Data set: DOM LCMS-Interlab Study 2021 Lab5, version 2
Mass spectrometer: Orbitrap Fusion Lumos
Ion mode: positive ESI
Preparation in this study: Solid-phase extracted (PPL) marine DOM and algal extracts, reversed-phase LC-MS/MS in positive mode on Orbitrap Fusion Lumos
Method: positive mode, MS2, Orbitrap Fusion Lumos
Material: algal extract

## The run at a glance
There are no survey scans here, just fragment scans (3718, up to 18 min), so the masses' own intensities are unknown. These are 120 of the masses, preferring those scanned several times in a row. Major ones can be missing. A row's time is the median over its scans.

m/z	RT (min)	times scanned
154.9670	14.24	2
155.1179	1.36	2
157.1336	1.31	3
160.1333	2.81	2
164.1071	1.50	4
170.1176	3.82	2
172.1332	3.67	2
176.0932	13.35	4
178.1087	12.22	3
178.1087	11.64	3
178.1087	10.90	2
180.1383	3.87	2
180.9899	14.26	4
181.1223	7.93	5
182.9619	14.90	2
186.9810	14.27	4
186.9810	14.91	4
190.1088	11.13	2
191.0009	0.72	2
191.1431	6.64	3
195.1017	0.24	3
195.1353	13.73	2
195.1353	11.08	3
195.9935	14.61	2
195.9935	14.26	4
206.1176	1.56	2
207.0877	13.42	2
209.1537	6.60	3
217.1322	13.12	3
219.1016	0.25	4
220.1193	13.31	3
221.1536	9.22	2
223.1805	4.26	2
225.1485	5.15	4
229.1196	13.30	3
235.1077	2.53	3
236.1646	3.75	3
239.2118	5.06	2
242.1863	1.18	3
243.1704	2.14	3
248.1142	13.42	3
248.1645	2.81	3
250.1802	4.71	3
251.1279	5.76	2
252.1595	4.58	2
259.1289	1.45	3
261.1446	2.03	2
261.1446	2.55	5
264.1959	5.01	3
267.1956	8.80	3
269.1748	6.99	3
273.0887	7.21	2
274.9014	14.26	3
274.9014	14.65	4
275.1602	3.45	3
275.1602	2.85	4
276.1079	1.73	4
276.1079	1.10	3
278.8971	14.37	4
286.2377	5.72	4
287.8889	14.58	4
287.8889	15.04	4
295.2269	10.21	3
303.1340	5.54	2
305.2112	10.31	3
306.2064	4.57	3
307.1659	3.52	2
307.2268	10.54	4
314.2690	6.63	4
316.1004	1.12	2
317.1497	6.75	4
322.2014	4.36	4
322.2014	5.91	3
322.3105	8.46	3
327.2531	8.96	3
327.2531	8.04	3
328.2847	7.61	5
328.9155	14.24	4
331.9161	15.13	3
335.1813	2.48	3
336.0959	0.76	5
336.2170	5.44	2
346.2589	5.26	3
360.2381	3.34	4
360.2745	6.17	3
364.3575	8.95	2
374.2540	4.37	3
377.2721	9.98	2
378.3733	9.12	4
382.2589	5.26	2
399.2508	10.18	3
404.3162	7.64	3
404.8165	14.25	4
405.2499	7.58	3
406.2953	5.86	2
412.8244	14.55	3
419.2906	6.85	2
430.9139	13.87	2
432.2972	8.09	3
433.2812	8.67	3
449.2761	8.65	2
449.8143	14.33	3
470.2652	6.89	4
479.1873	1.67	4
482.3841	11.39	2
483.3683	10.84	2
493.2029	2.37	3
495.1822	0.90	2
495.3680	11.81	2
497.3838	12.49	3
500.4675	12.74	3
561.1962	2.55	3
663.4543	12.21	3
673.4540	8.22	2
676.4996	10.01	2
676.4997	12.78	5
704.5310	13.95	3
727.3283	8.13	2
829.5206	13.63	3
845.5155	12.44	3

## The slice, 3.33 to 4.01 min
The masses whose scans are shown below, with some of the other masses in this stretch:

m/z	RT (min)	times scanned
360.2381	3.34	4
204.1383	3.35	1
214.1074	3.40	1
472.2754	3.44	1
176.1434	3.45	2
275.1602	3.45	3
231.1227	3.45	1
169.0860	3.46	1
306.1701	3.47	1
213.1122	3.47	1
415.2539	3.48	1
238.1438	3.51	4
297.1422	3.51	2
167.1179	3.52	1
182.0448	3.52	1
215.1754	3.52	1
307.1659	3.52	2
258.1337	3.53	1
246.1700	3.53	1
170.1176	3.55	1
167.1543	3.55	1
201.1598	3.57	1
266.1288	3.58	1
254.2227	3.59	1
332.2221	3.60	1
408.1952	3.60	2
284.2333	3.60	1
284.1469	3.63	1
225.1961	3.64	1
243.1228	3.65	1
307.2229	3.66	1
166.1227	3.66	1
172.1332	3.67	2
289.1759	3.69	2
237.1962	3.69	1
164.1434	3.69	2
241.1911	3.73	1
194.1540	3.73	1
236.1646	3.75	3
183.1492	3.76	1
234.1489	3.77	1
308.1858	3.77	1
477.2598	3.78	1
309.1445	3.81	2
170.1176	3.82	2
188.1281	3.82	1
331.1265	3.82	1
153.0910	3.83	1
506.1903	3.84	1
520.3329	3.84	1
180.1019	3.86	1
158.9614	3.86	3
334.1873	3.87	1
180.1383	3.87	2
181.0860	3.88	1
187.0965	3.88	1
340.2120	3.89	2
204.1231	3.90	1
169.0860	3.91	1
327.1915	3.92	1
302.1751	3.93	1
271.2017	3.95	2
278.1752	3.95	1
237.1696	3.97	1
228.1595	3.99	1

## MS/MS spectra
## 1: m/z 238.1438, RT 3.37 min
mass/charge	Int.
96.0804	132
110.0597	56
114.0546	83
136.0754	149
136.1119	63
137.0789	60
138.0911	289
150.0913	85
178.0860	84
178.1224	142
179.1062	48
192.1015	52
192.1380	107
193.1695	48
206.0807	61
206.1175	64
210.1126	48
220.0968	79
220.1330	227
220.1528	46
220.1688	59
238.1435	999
Ion formula C13H20NO3+; adduct and structure open. Estimated probability 0.99.

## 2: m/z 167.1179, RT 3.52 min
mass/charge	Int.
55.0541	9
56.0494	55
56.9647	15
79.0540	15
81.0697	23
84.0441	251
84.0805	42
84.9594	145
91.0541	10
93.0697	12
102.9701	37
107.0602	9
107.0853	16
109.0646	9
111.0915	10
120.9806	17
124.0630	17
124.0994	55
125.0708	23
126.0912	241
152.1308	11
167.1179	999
Fragment formulas: 126.0912 C7H12NO+, 84.0441 C4H6NO+. Ion formula C9H15N2O+; adduct and structure open. Estimated probability 1.00. Class: Diazines.

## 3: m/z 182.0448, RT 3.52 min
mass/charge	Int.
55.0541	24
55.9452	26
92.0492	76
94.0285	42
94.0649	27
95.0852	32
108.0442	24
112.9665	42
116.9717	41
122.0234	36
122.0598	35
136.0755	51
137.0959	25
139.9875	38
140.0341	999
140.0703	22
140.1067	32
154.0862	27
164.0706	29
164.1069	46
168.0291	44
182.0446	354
Assigned product ions: 140.0341 C6H6NO3+, 92.0492 C6H6N+. Tentatively COC(=O)c1cccc(C(=O)O)n1 (C8H7NO4, [M+H]+). Estimated probability 0.68. Class: Pyridines and derivatives.
Structure candidates for C8H7NO4 [M+H]+, most likely first:
COC(=O)c1cccc(C(=O)O)n1 68%
none of these 32%

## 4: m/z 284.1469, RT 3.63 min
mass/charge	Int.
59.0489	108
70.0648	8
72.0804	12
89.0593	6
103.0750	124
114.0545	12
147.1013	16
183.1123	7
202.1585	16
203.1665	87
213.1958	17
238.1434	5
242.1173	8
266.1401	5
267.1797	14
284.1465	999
Fragments with one fitting formula: 147.1013 C7H15O3+, 114.0545 C5H8NO2+, 103.0750 C5H11O2+, 72.0804 C4H10N+, 59.0489 C3H7O+.

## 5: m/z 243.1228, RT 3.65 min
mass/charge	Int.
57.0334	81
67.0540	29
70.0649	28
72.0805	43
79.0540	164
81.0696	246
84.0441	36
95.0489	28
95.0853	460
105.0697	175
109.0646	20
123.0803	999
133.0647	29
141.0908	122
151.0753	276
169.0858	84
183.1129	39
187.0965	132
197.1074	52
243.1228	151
Fragment formulas: 151.0753 C9H11O2+, 123.0803 C8H11O+, 95.0853 C7H11+. Ion formula C12H19O5+; adduct and structure open. Estimated probability 0.99.

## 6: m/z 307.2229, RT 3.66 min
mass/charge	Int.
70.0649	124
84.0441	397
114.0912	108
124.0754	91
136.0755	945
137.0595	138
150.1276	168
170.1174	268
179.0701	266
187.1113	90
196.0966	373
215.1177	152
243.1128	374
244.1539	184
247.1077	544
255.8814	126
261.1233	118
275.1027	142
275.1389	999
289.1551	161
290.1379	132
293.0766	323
Fragments with one fitting formula: 114.0912 C6H12NO+, 84.0441 C4H6NO+, 70.0649 C4H8N+.

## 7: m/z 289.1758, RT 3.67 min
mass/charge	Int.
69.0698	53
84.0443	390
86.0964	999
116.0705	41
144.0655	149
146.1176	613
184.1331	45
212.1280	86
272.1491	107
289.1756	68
Fragments: 272.1491 C13H22NO5+, 212.1280 C11H18NO3+, 146.1176 C7H16NO2+, 144.0655 C6H10NO3+, 86.0964 C5H12N+, 84.0443 C4H6NO+. Likely formula C13H24N2O5 ([M+H]+, ion C13H25N2O5+). Estimated probability 1.00. Class: Carboxylic acids and derivatives.
Structure candidates for C13H24N2O5 [M+H]+, most likely first:
COC(=O)C(N)CCC(=O)NC(CC(C)C)C(=O)OC (in silico) 13%
none of these 87%

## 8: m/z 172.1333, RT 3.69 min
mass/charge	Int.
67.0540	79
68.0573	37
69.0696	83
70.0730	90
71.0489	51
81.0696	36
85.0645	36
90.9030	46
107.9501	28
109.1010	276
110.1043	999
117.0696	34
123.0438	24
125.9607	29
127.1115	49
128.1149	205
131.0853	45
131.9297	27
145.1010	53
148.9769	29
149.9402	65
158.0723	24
Assigned ions: 127.1115 C8H15O+, 109.1010 C8H13+, 71.0489 C4H7O+, 69.0696 C5H9+, 67.0540 C5H7+. Best ion formula, uncertain: C9H18NO2+. Some main peaks are unassigned, so the spectrum may be mixed.

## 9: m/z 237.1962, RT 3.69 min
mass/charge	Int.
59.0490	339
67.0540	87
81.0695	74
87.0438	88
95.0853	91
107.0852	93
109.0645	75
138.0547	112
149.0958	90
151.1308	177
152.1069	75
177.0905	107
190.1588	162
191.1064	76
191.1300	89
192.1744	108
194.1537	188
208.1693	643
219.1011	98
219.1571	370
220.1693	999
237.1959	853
Best ion formula, uncertain: C14H25N2O+. Another ion of the same compound would help confirm this. Estimated probability 0.51.

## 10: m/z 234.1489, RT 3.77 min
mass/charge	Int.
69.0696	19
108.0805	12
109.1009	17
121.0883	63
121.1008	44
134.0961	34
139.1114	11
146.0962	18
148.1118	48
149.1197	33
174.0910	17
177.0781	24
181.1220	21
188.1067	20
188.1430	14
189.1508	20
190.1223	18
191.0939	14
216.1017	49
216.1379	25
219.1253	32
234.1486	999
Fragment formulas: 148.1118 C10H14N+, 121.1008 C9H13+. Ion formula C14H20NO2+; adduct and structure open. Estimated probability 0.98.

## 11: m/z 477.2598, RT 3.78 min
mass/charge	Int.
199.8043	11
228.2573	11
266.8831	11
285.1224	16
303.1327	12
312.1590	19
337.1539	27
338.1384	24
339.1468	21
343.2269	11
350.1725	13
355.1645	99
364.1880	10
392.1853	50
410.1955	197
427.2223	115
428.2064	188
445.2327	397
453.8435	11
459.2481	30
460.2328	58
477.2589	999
Peaks explained: 445.2327 C24H33N2O6+, 428.2064 C24H30NO6+, 427.2223 C24H31N2O5+, 410.1955 C24H28NO5+. Best ion formula, uncertain: C25H37N2O7+. Estimated probability 0.81.

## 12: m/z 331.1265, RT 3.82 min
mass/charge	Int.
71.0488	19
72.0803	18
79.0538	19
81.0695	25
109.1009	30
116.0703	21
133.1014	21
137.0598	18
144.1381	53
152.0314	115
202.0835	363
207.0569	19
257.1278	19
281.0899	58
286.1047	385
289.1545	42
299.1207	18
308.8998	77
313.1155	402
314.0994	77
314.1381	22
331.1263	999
Assigned product ions: 313.1155 C15H18N2NaO4+, 286.1047 C14H17NNaO4+, 202.0835 C10H13NNaO2+, 152.0314 C5H7NNaO3+. Likely formula C15H20N2O5 ([M+Na]+, ion C15H20N2NaO5+). Estimated probability 0.95. Class: Carboxylic acids and derivatives.
Structure candidates for C15H20N2O5 [M+Na]+, most likely first:
COC(=O)C(Cc1ccccc1)NC(=O)CCC(N)C(=O)O (in silico) 10%
NC(CCC(=O)NC(CCc1ccccc1)C(=O)O)C(=O)O 8%
none of these 82%

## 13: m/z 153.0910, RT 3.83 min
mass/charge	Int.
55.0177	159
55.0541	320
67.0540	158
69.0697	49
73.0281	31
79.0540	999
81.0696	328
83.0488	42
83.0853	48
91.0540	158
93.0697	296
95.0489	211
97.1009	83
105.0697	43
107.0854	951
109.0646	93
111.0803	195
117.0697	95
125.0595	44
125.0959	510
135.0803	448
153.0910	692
Fragments: 107.0854 C8H11+, 79.0540 C6H7+. Ion formula C9H13O2+; adduct and structure open. Possibly formed in the source. Estimated probability 1.00.

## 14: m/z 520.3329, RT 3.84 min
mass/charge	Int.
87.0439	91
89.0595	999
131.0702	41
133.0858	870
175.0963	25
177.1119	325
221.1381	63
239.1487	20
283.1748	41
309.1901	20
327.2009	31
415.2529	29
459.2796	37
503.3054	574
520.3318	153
Peaks explained: 503.3054 C22H47O12+, 177.1119 C8H17O4+, 133.0858 C6H13O3+, 89.0595 C4H9O2+. Level 3: C22H46O12 | [M+NH4]+ | undecaethylene glycol or isomer | OCCOCCOCCOCCOCCOCCOCCOCCOCCOCCOCCO. Belongs to Organic oxygen compounds > Organooxygen compounds.

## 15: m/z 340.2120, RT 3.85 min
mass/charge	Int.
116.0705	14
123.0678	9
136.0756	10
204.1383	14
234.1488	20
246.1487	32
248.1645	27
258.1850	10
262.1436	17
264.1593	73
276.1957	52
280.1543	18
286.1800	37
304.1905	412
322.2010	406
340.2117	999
Fragment formulas: 322.2010 C18H28NO4+, 304.1905 C18H26NO3+, 264.1593 C15H22NO3+. Likely formula C18H29NO5 ([M+H]+, ion C18H30NO5+). Estimated probability 0.97.

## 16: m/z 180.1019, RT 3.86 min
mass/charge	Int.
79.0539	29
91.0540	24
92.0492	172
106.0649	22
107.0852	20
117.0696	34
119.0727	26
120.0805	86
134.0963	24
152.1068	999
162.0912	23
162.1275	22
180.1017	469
The precursor loses CO (carbon monoxide) to 152.1068, CH2O2 (formic acid (or H2O + CO)) to 134.0963, C4H8O2 (C4H8O2) to 92.0492. Neutral formula C10H13NO2 ([M+H]+); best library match fusaric acid, SMILES CCCCc1ccc(C(=O)O)nc1. Class: Organoheterocyclic compounds / Pyridines and derivatives.

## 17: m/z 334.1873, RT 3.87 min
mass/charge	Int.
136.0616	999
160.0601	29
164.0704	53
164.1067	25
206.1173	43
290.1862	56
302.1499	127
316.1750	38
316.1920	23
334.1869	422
Tentative formulas, best first: C16H24N5O3+ 0.85. The first would be C16H23N5O3 as [M+H]+. Under C16H24N5O3+: fragment formulas: 206.1173 C12H16NO2+, 164.0704 C9H10NO2+, 136.0616 C5H6N5+.

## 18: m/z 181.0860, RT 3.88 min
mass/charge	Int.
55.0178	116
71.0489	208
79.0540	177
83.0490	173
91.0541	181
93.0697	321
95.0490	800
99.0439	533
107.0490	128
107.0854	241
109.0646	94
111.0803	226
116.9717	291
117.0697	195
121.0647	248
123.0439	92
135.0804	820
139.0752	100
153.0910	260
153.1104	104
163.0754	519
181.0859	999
Fragment formulas: 135.0804 C9H11O+, 99.0439 C5H7O2+, 95.0490 C6H7O+. Ion formula C10H13O3+; adduct and structure open. Estimated probability 1.00.

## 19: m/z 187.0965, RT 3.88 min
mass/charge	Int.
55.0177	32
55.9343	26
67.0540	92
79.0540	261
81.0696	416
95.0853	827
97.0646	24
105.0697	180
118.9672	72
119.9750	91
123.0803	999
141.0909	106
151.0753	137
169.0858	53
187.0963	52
Ion formula C9H15O4+; adduct and structure open. Estimated probability 1.00.

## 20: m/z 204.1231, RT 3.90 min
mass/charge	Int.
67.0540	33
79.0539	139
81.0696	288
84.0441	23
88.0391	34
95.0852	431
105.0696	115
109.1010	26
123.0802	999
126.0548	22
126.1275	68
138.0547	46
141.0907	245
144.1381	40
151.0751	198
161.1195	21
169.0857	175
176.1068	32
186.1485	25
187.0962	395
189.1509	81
Peaks explained: 123.0802 C8H11O+, 95.0852 C7H11+. Ion formula C9H18NO4+; adduct and structure open. Estimated probability 1.00.

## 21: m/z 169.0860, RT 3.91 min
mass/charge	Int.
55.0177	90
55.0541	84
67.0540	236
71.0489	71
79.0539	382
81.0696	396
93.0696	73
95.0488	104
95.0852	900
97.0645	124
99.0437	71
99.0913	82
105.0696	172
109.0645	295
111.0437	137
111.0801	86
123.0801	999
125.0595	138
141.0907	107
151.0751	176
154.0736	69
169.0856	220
Assigned product ions: 123.0801 C8H11O+, 109.0645 C7H9O+, 95.0852 C7H11+, 81.0696 C6H9+, 79.0539 C6H7+, 67.0540 C5H7+. Level 3: related to the [M+H]+ ion of Terrein, CCCC1CC(=O)C(=O)C1=O, with +CH2 (+14.0157 Da). Ion C9H13O3+, neutral C9H12O3. Reads as one more CH2 (methylated form or homolog). Treat the relationship as a lead only.

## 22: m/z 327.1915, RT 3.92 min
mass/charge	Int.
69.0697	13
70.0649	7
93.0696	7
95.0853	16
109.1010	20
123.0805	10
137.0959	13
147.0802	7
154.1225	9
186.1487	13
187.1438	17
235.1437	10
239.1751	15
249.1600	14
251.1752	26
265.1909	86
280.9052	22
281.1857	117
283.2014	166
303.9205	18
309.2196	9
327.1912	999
Assigned ions: 283.2014 C15H27N2O3+, 281.1857 C15H25N2O3+, 265.1909 C15H25N2O2+, 251.1752 C14H23N2O2+, 187.1438 C9H19N2O2+, 109.1010 C8H13+. Ion formula C16H27N2O5+; adduct and structure open. Estimated probability 0.98.

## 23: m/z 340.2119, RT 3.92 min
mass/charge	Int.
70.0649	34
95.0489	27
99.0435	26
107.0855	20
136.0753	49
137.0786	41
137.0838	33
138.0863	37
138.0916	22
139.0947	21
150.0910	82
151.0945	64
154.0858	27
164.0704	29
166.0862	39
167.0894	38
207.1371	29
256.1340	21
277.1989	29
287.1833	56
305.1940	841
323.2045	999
Ion formula C18H30NO5+; adduct and structure open. This scan alone may not settle the call. Some main peaks are unassigned, so the spectrum may be mixed.

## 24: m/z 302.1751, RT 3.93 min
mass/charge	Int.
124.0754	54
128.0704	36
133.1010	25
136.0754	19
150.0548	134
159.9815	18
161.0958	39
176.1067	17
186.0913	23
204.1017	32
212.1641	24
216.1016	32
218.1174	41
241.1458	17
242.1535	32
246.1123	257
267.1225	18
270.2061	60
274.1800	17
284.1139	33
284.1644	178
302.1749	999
Assigned product ions: 284.1644 C18H22NO2+, 246.1123 C14H16NO3+, 150.0548 C8H8NO2+, 124.0754 C7H10NO+. Ion formula C18H24NO3+; adduct and structure open. Estimated probability 1.00.

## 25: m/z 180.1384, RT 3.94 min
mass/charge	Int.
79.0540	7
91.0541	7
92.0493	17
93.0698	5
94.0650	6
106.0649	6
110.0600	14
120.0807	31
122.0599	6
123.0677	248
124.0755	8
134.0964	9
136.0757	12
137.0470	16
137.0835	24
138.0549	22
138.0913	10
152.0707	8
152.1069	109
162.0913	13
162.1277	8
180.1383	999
Assigned product ions: 152.1069 C9H14NO+, 120.0807 C8H10N+, 92.0493 C6H6N+. Ion formula C11H18NO+; adduct and structure open. Estimated probability 1.00. Class: Pyridines and derivatives.

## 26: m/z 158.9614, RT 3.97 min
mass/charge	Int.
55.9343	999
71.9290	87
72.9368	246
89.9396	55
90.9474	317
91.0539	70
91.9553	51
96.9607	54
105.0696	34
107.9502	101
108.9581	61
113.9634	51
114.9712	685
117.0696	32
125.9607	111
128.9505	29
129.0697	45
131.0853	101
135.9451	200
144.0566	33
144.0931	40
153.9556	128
Likely salt cluster ion. Estimated probability 0.80.

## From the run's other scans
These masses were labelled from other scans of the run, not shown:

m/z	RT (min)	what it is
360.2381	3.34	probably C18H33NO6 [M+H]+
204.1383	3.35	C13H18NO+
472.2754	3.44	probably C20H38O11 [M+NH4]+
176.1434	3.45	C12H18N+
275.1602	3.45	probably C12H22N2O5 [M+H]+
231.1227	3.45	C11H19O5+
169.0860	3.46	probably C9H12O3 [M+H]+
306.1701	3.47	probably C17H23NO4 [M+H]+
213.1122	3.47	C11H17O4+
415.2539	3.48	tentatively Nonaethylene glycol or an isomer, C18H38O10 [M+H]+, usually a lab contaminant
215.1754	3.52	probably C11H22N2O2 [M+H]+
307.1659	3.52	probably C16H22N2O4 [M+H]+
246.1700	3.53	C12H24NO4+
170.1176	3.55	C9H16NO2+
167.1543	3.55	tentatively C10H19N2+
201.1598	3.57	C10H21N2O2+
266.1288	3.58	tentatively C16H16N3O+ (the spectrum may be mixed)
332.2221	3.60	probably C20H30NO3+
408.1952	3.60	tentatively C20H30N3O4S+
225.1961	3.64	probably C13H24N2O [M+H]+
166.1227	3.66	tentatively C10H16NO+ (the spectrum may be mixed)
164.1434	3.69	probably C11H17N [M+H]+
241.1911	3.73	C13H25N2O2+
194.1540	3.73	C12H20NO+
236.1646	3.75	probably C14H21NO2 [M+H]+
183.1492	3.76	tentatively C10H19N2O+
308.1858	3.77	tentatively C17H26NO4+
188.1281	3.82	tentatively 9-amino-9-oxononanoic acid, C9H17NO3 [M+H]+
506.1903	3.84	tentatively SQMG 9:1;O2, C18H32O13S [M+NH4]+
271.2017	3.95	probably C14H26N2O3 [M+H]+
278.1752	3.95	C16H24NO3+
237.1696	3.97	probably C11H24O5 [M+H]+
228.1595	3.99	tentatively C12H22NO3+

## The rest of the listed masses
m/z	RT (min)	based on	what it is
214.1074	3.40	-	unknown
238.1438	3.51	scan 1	C13H20NO3+
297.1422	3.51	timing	probably [M+Na]+ of the molecule that gives 275.1602 (C12H22N2O5)
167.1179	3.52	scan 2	C9H15N2O+
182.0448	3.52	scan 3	tentatively COC(=O)c1cccc(C(=O)O)n1, C8H7NO4 [M+H]+
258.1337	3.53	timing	probably [M+H-NH3]+ of the molecule that gives 275.1602 (C12H22N2O5)
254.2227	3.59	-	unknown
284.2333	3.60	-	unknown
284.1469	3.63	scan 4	unknown
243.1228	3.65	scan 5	C12H19O5+
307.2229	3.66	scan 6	unknown
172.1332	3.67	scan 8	tentatively C9H18NO2+ (the spectrum may be mixed)
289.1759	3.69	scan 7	probably C13H24N2O5 [M+H]+
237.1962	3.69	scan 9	tentatively C14H25N2O+
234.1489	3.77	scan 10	C14H20NO2+
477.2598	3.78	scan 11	tentatively C25H37N2O7+
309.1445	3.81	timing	probably [M+H]+ of the molecule that gives 331.1265 (C15H20N2O5)
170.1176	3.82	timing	probably [M+H-H2O]+ of the molecule that gives 188.1281 (tentatively 9-amino-9-oxononanoic acid)
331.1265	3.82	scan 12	probably C15H20N2O5 [M+Na]+
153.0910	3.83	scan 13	C9H13O2+
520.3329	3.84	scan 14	tentatively undecaethylene glycol or an isomer, C22H46O12 [M+NH4]+, usually a lab contaminant
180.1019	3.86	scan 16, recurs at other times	putatively fusaric acid, C10H13NO2 [M+H]+ (perhaps background, or a peak's tail)
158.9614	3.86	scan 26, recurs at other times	probably a salt cluster ion (perhaps background, or a peak's tail)
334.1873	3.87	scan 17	unknown
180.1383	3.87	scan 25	C11H18NO+
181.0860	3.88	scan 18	C10H13O3+
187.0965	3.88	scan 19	C9H15O4+
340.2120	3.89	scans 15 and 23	probably C18H29NO5 [M+H]+
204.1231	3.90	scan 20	C9H18NO4+
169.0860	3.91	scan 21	probably C9H12O3 [M+H]+
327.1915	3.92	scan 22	C16H27N2O5+
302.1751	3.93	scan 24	C18H24NO3+

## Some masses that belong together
- At 3.45 min, 3 masses probably come from one molecule, C12H22N2O5: 275.1602 [M+H]+, 297.1422 [M+Na]+ and 258.1337 [M+H-NH3]+.
- At 3.82 min, 2 masses probably come from one molecule, tentatively 9-amino-9-oxononanoic acid (C9H17NO3): 188.1281 [M+H]+ and 170.1176 [M+H-H2O]+.
- At 3.82 min, 2 masses probably come from one molecule, C15H20N2O5: 331.1265 [M+Na]+ and 309.1445 [M+H]+.